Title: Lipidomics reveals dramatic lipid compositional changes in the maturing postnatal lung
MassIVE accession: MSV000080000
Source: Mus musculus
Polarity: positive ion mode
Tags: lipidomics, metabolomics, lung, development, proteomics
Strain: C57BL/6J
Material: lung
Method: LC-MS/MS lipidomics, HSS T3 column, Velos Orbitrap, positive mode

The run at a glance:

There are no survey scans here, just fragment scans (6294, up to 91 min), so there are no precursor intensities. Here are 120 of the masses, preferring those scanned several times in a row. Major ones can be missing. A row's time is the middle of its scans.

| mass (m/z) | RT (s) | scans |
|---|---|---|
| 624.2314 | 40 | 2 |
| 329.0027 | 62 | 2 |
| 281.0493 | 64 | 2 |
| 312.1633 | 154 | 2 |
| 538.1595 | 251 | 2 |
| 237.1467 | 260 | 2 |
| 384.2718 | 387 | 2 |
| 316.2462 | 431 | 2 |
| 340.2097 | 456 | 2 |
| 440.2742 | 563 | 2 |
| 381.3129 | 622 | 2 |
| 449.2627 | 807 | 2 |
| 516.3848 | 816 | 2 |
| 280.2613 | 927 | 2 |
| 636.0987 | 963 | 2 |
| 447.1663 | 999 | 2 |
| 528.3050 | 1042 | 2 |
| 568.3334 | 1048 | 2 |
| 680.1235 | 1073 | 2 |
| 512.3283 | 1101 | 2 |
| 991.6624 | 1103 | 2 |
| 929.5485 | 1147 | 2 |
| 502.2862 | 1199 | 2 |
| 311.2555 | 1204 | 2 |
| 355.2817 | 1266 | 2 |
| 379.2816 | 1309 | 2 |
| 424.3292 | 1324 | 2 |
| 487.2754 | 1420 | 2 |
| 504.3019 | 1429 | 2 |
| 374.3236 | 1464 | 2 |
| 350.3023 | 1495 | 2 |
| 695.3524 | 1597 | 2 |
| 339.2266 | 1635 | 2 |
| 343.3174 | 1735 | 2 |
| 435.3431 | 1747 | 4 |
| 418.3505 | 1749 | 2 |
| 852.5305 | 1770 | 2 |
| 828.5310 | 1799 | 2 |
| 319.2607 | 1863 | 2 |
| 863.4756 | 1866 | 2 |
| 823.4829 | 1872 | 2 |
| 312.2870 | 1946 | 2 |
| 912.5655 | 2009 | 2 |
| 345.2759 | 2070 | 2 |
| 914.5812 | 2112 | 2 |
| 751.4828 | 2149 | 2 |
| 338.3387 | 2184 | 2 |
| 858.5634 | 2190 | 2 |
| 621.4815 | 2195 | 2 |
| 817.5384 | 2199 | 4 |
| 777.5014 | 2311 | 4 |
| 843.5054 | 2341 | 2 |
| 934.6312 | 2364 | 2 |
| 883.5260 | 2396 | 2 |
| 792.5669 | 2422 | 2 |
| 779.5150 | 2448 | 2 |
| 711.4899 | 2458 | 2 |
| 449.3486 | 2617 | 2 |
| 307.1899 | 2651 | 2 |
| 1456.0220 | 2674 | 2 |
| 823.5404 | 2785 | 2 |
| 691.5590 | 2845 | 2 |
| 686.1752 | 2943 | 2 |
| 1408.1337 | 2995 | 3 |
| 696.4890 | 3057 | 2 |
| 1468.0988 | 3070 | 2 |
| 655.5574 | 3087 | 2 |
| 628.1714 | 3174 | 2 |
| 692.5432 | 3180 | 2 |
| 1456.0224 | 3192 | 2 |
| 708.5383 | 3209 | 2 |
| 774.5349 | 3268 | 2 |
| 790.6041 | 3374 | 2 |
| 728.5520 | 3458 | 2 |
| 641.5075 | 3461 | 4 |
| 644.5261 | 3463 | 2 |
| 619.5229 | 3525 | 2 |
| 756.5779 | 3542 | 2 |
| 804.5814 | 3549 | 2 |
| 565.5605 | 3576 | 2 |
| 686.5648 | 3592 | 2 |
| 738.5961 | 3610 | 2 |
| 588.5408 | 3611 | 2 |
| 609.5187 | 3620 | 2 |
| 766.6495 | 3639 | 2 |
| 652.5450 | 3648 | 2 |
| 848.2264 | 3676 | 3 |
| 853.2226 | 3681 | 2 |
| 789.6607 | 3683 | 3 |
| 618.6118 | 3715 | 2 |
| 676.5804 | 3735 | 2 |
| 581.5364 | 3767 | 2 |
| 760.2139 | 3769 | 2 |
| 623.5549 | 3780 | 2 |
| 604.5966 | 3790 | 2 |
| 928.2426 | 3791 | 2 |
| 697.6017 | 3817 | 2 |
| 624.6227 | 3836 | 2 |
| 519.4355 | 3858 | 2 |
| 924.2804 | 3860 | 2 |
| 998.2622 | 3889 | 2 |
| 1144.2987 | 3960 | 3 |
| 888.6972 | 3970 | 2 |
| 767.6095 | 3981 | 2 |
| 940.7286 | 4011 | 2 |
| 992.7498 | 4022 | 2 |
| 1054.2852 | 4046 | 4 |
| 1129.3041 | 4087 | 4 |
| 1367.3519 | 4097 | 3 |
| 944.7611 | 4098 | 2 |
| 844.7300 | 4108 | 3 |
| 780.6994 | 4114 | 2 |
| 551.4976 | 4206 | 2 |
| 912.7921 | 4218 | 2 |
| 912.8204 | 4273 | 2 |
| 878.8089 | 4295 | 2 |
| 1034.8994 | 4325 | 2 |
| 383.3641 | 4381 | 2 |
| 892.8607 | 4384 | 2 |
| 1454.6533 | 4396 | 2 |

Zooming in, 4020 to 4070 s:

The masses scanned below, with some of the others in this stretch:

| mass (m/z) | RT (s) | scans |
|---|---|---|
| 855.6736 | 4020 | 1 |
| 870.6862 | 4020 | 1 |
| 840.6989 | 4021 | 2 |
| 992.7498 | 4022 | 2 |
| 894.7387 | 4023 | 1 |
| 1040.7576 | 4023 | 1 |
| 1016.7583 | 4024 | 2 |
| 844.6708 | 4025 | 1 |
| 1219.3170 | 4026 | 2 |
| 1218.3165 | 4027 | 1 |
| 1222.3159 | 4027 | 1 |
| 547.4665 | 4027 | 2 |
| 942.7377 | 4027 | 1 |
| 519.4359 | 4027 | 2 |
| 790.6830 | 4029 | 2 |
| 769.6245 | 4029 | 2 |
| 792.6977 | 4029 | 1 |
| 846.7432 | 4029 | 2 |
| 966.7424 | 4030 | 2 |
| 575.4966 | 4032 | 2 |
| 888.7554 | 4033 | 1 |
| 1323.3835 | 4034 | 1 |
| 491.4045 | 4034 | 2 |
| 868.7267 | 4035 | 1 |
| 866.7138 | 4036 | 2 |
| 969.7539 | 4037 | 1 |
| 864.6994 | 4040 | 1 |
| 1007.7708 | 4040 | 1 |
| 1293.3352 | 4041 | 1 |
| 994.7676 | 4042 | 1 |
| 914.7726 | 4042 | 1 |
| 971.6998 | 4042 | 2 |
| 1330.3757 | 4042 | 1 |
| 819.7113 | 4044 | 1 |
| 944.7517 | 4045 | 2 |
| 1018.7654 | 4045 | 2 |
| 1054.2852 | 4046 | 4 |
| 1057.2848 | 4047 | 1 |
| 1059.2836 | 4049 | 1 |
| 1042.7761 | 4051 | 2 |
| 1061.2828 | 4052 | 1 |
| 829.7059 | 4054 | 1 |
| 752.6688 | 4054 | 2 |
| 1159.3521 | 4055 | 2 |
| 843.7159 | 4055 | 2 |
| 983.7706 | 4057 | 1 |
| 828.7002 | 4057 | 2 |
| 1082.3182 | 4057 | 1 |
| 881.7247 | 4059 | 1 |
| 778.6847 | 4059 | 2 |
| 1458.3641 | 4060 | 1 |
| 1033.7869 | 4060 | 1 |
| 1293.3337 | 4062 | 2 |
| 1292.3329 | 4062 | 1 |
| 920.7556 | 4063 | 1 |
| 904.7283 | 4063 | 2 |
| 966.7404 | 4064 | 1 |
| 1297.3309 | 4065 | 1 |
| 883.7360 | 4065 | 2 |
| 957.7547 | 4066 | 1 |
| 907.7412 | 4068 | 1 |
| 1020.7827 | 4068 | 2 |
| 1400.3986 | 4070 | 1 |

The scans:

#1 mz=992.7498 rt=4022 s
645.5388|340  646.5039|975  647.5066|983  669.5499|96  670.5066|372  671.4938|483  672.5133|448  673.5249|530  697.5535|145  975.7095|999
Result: Ion formula probably C65H100NO6+. Likely class: Glycerolipids. What was isolated is the M+2 isotope of that ion.

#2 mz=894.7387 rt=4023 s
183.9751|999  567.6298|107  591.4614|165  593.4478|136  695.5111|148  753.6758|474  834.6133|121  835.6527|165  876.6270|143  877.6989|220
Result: Ion formula probably C57H98NO6+. What was isolated is the M+2 isotope of that ion.

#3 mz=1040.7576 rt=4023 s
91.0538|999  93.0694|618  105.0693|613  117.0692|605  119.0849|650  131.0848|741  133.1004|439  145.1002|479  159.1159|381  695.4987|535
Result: Ion formula probably C69H102NO6+.

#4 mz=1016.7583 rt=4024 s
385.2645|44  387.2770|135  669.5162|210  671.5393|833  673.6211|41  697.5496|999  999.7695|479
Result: The ion is C67H102NO6+. Likely class: Glycerolipids. A better scan would help confirm this.

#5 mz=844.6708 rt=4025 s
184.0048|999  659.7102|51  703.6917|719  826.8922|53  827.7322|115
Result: Ion formula probably C48H95NO8P+. A better scan would help confirm this. Some main peaks are unassigned, so the spectrum may be mixed.

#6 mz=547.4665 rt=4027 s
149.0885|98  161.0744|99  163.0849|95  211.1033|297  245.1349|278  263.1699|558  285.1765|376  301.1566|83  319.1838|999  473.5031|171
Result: The ion is C35H63O4+. A better scan would help confirm this. Some main peaks are unassigned, so the spectrum may be mixed.

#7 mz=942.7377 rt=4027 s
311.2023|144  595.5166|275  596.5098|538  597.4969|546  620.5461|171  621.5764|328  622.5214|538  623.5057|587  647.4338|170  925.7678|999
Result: Ion formula probably C61H98NO6+. What was isolated is the M+2 isotope of that ion.

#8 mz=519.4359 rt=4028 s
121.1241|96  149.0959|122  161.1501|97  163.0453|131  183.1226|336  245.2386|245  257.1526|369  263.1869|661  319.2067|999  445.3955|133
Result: The ion is C33H59O4+. A better scan would help confirm this. Some main peaks are unassigned, so the spectrum may be mixed.

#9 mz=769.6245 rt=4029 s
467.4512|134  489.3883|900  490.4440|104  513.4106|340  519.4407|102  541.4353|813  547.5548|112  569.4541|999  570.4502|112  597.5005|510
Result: The ion is C47H86NaO6+. A better scan would help confirm this.

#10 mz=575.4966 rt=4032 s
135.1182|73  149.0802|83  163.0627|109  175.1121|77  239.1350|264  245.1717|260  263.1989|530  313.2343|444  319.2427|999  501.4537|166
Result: The ion is C37H67O4+. A better scan would help confirm this.

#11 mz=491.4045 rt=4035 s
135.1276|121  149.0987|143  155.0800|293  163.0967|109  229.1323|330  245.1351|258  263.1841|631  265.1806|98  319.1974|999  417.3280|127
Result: The ion is C31H55O4+. A better scan would help confirm this. Some main peaks are unassigned, so the spectrum may be mixed.

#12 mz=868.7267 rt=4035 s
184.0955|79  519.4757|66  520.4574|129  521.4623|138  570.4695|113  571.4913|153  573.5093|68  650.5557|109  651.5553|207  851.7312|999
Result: Ion formula probably C55H96NO6+. What was isolated is the M+2 isotope of that ion.

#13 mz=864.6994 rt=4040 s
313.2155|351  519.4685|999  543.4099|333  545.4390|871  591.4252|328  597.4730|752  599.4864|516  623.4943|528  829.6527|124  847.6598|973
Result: Ion formula probably C55H94NO6+. Likely class: Glycerolipids.

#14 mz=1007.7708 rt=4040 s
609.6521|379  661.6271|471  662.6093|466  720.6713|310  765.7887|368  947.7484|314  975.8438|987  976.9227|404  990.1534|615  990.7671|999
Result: Ion formula probably C65H103N2O6+. This ion alone may not settle the call.

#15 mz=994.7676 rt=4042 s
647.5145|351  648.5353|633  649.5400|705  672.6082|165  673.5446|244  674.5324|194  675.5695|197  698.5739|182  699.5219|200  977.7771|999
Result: Ion formula probably C65H102NO6+. What was isolated is the M+2 isotope of that ion.

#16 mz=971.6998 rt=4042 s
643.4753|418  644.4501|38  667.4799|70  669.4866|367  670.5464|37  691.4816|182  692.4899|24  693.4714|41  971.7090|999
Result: The ion is C63H96NaO6+. A better scan would help confirm this.

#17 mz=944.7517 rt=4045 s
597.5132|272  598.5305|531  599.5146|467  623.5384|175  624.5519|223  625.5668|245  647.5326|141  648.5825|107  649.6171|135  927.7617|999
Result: The ion is C61H100NO6+. Likely class: Glycerolipids. What was isolated is the M+2 isotope of that ion.

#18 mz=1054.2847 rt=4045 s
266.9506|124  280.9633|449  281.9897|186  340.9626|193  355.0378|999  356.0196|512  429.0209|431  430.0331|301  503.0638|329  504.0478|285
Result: Likely siloxane background ion. A better scan would help confirm this.

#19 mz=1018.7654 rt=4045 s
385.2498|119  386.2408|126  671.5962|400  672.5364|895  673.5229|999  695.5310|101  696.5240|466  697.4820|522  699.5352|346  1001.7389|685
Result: Mass differences fit NH3 to 1001.7389. Ion formula probably C67H102NO6+. What was isolated is the M+2 isotope of that ion.

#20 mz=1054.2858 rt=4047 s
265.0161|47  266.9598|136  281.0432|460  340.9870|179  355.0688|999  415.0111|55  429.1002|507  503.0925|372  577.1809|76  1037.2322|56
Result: Likely siloxane background ion.

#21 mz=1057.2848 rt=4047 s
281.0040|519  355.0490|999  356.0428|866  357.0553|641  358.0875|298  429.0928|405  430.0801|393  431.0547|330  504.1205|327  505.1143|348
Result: Likely siloxane background ion. A better scan would help confirm this.

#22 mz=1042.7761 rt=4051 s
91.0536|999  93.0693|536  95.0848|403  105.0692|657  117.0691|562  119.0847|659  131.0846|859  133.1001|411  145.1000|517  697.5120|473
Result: Ion C69H104NO6+, likely [M+NH4]+ of C69H100O6; structure open.

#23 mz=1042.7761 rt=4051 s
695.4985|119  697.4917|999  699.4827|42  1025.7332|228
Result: Ion C69H104NO6+, likely [M+NH4]+ of C69H100O6; structure open. A better scan would help confirm this.

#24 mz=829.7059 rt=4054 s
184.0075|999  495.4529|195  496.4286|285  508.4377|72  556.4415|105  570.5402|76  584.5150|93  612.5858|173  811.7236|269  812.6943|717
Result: Ion formula probably C52H94NO6+. What was isolated is the M+1 isotope of that ion.

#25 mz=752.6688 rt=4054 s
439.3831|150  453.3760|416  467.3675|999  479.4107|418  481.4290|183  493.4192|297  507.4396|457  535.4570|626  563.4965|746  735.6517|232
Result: The ion is C46H90NO6+. Some main peaks are unassigned, so the spectrum may be mixed.

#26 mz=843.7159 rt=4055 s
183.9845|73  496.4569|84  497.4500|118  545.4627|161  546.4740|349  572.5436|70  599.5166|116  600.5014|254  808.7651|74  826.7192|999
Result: Ion formula probably C53H96NO6+. What was isolated is the M+1 isotope of that ion.

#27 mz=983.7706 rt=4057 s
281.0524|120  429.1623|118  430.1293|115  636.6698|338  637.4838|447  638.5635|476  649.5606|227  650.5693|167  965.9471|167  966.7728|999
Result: Ion formula probably C63H103N2O6+. This ion alone may not settle the call.

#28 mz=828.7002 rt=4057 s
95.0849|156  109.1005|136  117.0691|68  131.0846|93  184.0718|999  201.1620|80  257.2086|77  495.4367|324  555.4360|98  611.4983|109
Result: [M+NH4]+ of TG 49:5, C52H90O6 (rule-based lipid annotation). Sum composition; the individual chains are not resolved.

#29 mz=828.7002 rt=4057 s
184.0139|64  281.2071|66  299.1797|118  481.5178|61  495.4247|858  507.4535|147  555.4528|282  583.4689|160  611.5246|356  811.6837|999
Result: Assigned ions: 583.4689 C38H63O4+, 507.4535 C36H59O+. Ion formula probably C52H94NO6+. Likely class: Glycerolipids.

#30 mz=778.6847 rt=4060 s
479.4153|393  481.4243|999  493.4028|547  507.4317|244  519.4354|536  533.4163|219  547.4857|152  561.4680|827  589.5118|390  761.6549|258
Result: triacylglycerol; TG 45:2; C48H88O6; [M+NH4]+.

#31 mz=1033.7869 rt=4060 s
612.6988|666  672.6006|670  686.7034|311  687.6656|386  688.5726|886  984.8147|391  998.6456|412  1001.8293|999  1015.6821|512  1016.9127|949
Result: Ion formula probably C67H105N2O6+. This ion alone may not settle the call.

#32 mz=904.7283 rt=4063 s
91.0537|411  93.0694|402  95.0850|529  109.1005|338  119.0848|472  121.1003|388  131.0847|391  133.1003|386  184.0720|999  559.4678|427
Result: [M+NH4]+ of TG 55:9, C58H94O6 (rule-based lipid annotation).

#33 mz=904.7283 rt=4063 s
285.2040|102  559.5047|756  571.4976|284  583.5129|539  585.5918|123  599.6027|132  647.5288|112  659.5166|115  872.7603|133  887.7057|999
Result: Mass differences fit NH3 to 887.7057. Ion formula probably C58H98NO6+. A better scan would help confirm this.

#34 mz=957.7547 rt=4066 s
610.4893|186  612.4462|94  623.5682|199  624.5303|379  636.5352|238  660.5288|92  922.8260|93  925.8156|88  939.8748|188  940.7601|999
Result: Ion formula probably C61H101N2O6+. This ion alone may not settle the call.

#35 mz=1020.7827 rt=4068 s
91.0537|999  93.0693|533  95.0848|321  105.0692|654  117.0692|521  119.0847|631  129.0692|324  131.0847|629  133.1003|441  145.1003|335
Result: Fragments with one fitting formula: 131.0847 C10H11+, 119.0847 C9H11+, 105.0692 C8H9+, 93.0693 C7H9+, 91.0537 C7H7+. Possible markers: 91.0537 (benzyl or tropylium). Formula: undetermined. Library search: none.

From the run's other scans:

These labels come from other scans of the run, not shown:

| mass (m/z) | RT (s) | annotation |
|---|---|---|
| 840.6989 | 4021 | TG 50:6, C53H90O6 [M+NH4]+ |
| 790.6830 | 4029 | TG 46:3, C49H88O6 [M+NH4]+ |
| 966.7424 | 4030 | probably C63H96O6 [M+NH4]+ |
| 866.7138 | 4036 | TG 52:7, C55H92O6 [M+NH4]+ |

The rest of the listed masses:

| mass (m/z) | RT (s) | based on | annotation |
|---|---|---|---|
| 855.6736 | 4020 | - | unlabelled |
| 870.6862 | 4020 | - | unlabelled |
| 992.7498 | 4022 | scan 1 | perhaps an isotope peak of C65H100NO6+ |
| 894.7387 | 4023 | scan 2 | perhaps an isotope peak of C57H98NO6+ |
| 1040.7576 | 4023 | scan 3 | tentatively C69H102NO6+ |
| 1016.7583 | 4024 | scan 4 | probably C67H102NO6+ |
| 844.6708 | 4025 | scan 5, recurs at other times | tentatively C48H95NO8P+ (the spectrum may be mixed) (perhaps background, or a peak's tail) |
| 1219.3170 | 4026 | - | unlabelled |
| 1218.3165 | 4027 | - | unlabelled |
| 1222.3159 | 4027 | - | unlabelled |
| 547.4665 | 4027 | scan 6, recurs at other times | probably C35H63O4+ (the spectrum may be mixed) (perhaps background, or a peak's tail) |
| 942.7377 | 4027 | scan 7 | perhaps an isotope peak of C61H98NO6+ |
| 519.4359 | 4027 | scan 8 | probably C33H59O4+ (the spectrum may be mixed) |
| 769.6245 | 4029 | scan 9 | probably C47H86NaO6+ |
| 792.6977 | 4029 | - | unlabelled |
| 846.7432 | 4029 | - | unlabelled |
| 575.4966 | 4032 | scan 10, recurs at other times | probably C37H67O4+ (perhaps background, or a peak's tail) |
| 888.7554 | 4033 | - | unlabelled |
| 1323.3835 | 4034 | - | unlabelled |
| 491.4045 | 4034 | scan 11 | probably C31H55O4+ (the spectrum may be mixed) |
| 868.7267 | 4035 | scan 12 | perhaps an isotope peak of C55H96NO6+ |
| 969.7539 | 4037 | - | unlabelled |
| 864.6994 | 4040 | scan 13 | tentatively C55H94NO6+ |
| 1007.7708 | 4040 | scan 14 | tentatively C65H103N2O6+ |
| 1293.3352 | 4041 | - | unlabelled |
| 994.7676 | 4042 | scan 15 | perhaps an isotope peak of C65H102NO6+ |
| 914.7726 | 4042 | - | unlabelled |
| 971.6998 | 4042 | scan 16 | probably C63H96NaO6+ |
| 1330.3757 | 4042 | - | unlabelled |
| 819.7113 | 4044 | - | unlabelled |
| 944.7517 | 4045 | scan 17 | perhaps an isotope peak of C61H100NO6+ |
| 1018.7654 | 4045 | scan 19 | perhaps an isotope peak of C67H102NO6+ |
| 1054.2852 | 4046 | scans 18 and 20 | probably a siloxane background ion |
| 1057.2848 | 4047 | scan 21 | probably a siloxane background ion |
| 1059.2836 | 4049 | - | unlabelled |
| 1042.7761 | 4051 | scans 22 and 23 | probably C69H100O6 [M+NH4]+ |
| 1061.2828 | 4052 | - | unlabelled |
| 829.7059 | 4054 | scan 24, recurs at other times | perhaps an isotope peak of C52H94NO6+ (perhaps background, or a peak's tail) |
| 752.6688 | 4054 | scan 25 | probably C46H90NO6+ (the spectrum may be mixed) |
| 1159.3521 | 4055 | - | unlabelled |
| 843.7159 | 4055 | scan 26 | perhaps an isotope peak of C53H96NO6+ |
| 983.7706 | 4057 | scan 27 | tentatively C63H103N2O6+ |
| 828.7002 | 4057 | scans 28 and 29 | TG 49:5, C52H90O6 [M+NH4]+ |
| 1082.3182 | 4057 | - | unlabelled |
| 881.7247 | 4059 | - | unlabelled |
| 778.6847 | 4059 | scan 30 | TG 45:2, C48H88O6 [M+NH4]+ |
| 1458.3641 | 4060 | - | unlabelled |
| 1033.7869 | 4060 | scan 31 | tentatively C67H105N2O6+ |
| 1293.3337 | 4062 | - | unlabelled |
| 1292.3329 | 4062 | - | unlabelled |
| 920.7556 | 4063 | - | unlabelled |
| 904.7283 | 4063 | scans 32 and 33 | TG 55:9, C58H94O6 [M+NH4]+ |
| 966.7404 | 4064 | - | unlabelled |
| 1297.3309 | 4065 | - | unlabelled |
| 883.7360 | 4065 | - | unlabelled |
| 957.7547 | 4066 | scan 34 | tentatively C61H101N2O6+ |
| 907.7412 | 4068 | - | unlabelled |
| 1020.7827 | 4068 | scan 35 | unlabelled |
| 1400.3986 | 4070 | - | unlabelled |